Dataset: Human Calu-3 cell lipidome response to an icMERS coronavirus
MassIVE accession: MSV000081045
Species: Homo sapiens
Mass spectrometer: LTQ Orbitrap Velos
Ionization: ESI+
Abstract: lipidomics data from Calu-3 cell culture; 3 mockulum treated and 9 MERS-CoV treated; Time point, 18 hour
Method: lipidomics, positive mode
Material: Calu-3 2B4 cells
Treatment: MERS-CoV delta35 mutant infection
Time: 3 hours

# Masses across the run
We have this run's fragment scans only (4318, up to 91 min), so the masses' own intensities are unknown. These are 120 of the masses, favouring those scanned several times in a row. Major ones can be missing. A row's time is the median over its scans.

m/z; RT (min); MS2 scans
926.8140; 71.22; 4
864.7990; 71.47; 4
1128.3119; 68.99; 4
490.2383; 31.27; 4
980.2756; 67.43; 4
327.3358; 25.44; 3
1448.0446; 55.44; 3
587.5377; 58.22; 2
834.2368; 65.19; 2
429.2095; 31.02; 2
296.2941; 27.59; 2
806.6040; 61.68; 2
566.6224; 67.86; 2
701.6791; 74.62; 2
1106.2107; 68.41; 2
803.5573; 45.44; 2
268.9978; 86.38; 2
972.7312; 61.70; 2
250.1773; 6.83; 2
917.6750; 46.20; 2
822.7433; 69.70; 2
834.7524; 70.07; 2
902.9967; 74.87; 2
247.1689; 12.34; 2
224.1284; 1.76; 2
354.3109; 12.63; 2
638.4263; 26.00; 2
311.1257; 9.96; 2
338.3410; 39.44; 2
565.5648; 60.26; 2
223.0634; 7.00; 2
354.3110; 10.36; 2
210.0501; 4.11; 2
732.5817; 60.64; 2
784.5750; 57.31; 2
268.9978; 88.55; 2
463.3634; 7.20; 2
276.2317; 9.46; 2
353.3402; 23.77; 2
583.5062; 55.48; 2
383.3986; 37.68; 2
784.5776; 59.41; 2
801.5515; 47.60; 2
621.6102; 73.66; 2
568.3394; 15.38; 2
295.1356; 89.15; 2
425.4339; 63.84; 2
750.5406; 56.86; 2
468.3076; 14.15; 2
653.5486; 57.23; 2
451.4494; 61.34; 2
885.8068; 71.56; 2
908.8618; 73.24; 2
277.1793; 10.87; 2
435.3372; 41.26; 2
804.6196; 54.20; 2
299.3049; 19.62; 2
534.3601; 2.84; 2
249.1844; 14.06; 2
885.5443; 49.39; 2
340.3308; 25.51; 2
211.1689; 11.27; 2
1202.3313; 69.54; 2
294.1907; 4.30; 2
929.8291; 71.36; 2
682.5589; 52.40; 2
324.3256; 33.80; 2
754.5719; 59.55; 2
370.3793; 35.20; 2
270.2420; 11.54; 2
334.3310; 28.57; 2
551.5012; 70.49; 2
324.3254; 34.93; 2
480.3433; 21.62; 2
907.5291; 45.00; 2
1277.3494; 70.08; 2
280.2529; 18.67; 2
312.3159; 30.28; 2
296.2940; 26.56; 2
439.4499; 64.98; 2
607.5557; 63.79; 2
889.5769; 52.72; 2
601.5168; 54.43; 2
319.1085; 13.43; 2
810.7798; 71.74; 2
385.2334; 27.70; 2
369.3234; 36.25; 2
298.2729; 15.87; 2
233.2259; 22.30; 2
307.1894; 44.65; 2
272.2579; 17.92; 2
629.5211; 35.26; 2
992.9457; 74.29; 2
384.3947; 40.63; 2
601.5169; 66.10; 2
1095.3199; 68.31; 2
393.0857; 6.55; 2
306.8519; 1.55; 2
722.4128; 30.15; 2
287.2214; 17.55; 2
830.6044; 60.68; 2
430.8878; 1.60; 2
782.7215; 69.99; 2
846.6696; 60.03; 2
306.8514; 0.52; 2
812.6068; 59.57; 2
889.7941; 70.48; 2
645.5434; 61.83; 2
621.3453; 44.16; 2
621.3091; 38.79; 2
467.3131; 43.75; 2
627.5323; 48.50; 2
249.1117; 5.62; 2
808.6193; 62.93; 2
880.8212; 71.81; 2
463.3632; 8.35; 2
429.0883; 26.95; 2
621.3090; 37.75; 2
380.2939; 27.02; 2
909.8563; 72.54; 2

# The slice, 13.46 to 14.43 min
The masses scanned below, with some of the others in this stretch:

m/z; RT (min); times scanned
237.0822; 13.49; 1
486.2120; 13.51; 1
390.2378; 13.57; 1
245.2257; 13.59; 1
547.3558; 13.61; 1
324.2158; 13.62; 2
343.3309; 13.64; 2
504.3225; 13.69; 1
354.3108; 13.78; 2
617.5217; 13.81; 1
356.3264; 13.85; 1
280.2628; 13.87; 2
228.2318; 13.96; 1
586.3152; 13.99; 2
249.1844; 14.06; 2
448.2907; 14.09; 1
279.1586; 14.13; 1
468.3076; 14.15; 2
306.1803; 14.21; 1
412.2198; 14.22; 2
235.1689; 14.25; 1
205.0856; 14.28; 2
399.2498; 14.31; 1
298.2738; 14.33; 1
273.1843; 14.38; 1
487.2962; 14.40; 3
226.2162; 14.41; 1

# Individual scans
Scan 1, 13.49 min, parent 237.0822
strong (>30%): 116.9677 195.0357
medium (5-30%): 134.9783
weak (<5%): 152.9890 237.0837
Reads as inorganic or metal-containing ion. Confidence 0.93.

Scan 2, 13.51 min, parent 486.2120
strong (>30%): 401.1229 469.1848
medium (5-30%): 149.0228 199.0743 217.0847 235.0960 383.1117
Ion C26H32NO8+, likely [M+NH4]+ of C26H28O8; structure open. Confidence 0.78.
Fragment ions:
149.0228: C8H5O3+
199.0743: C13H11O2+
217.0847: C13H13O3+
235.0960: C13H15O4+
383.1117: C21H19O7+
401.1229: C21H21O8+ loss of C5H11N
469.1848: C26H29O8+ loss of NH3
Structure candidates for C26H28O8 [M+NH4]+, most likely first:
CC1(C)COC(=O)c2cccc(c2)C(=O)OCC(C)(C)COC(=O)c2cccc(c2)C(=O)OC1: 0.17
CC1(C)COC(=O)c2ccc(cc2)C(=O)OCC(C)(C)COC(=O)c2ccc(cc2)C(=O)OC1: 0.16
O=C1OCCCCCOC(=O)c2ccc(cc2)C(=O)OCCCCCOC(=O)c2ccc1cc2: 0.15
CC1(C)COC(=O)c2ccccc2C(=O)OCC(C)(C)COC(=O)c2ccccc2C(=O)OC1: 0.04
something else: 0.48

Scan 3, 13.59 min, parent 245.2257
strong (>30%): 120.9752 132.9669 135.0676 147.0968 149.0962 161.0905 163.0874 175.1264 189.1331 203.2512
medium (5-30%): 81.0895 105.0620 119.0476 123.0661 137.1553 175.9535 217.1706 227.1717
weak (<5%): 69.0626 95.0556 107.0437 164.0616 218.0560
Ion formula C18H29+; adduct and structure open. This scan alone may not settle the call. Much of the strong signal is not assigned to this ion.

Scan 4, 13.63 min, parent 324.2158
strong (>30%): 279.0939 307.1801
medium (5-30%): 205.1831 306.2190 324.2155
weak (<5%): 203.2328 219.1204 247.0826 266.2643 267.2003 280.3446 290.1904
Tentative composition C18H30NO4+. This scan alone may not settle the call. Much of the strong signal is not assigned to this ion.

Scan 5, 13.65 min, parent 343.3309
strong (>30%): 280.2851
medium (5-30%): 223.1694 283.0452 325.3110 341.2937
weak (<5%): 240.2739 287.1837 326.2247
Tentative composition C20H43N2O2+. This scan alone may not settle the call.

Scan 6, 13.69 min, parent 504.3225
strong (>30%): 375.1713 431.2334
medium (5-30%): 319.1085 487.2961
Tentative composition C29H47NO4P+. Confidence 0.59.
Fragment ions:
319.1085: C17H20O4P+
375.1713: C21H28O4P+
431.2334: C25H36O4P+ loss of C4H11N
487.2961: C29H44O4P+ loss of NH3
Structure candidates for C29H43O4P [M+NH4]+, most likely first:
CC(C)(C)c1cc2c(c(C(C)(C)C)c1)OP(=O)(O)Oc1c(cc(C(C)(C)C)cc1C(C)(C)C)C2: 0.47
something else: 0.53

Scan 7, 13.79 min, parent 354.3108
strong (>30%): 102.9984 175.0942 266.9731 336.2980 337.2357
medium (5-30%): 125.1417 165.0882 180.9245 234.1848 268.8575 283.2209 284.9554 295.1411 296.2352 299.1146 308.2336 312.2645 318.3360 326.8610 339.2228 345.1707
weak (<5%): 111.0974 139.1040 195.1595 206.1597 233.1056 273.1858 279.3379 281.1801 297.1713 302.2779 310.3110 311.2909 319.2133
Reads as siloxane background ion. This scan alone may not settle the call. Confidence 0.93.

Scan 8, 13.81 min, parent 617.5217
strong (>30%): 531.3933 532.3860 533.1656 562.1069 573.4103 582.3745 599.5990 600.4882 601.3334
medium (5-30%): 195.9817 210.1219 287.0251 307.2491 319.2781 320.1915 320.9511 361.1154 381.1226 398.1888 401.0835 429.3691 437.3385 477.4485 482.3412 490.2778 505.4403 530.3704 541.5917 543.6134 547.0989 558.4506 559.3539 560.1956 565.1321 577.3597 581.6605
Tentative composition C36H70N2NaO4+. Another ion of the same compound would help confirm this. Much of the strong signal is not assigned to this ion.

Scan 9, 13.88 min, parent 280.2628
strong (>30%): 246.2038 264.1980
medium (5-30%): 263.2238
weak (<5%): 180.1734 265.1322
Tentative composition C18H34NO+. Much of the strong signal is not assigned to this ion.

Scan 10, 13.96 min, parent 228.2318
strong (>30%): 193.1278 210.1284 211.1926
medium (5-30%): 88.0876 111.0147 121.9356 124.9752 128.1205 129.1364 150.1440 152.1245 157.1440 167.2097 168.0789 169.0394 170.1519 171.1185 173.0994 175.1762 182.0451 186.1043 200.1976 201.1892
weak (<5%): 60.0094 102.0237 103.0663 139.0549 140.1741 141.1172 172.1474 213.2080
Tentative composition C14H30NO+.

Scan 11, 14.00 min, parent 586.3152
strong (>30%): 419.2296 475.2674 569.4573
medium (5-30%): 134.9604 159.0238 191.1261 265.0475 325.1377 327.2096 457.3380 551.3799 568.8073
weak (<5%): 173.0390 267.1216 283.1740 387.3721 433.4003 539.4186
Ion formula C36H44NO6+; adduct and structure open. This scan alone may not settle the call.

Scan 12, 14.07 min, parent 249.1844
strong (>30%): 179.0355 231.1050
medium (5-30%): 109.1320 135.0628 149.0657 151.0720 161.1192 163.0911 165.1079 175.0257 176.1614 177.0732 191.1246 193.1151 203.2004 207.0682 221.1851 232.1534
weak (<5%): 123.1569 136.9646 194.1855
Ion formula C16H25O2+; adduct and structure open. This scan alone may not settle the call. Much of the strong signal is not assigned to this ion.

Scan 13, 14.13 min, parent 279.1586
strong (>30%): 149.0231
Ion C16H23O4+, likely [M+H]+ of C16H22O4; structure open. Confidence 0.99. Likely class: Benzene and substituted derivatives.
Fragment ions:
149.0231: C8H5O3+

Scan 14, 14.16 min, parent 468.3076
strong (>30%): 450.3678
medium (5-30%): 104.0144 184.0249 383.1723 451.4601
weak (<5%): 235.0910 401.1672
Tentative composition C22H47NO7P+. This scan alone may not settle the call. Much of the strong signal is not assigned to this ion.

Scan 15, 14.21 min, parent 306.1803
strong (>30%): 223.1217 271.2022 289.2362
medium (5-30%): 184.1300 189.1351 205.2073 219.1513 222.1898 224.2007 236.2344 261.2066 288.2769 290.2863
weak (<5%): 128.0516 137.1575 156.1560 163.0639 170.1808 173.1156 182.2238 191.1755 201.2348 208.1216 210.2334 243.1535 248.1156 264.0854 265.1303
Tentative composition C16H24N3O3+. This scan alone may not settle the call.

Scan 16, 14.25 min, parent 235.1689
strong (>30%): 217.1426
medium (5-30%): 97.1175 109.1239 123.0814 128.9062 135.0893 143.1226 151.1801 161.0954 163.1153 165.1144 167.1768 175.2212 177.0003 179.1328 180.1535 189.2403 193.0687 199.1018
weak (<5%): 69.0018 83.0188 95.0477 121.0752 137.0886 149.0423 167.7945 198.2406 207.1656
Tentative composition C15H23O2+. This scan alone may not settle the call. Much of the strong signal is not assigned to this ion.

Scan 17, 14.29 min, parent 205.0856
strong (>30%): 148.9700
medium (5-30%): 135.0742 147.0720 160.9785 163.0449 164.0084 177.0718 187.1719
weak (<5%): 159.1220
Tentative composition C12H13O3+. This scan alone may not settle the call. Much of the strong signal is not assigned to this ion.

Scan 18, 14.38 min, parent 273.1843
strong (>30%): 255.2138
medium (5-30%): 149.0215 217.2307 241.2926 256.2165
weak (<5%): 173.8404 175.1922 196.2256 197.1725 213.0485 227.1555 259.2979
Tentative composition C18H25O2+. This scan alone may not settle the call. Much of the strong signal is not assigned to this ion.

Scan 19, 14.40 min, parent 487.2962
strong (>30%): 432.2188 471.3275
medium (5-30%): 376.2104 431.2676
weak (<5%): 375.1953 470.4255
Ion formula C29H44O4P+; adduct and structure open. This scan alone may not settle the call. Much of the strong signal is not assigned to this ion.

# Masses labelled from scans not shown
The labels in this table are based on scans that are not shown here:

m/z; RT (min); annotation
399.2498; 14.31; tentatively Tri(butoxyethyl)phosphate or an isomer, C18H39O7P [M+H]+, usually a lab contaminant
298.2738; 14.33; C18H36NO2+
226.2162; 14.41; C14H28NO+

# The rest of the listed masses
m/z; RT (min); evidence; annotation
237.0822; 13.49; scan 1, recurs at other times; probably an inorganic or metal-containing ion (perhaps background, or a peak's tail)
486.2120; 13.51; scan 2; probably C26H28O8 [M+NH4]+
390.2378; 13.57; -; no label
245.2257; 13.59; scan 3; probably C18H29+ (the spectrum may be mixed)
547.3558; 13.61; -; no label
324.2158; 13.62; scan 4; tentatively C18H30NO4+ (the spectrum may be mixed)
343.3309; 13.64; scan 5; tentatively C20H43N2O2+
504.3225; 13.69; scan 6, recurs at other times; tentatively C29H47NO4P+ (perhaps background, or a peak's tail)
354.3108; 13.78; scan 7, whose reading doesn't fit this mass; no label
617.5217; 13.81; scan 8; tentatively C36H70N2NaO4+ (the spectrum may be mixed)
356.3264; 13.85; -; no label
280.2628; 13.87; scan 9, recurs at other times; tentatively C18H34NO+ (the spectrum may be mixed) (perhaps background, or a peak's tail)
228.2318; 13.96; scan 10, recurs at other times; tentatively C14H30NO+ (perhaps background, or a peak's tail)
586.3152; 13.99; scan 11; probably C36H44NO6+
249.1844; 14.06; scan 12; probably C16H25O2+ (the spectrum may be mixed)
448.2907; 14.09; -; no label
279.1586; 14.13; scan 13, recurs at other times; probably C16H22O4 [M+H]+ (perhaps background, or a peak's tail)
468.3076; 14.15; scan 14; tentatively C22H47NO7P+ (the spectrum may be mixed)
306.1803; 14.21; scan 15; tentatively C16H24N3O3+
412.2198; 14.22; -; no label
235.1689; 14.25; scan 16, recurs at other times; tentatively C15H23O2+ (the spectrum may be mixed) (perhaps background, or a peak's tail)
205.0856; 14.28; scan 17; tentatively C12H13O3+ (the spectrum may be mixed)
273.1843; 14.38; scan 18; tentatively C18H25O2+ (the spectrum may be mixed)
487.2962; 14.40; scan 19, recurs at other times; probably C29H44O4P+ (the spectrum may be mixed) (perhaps background, or a peak's tail)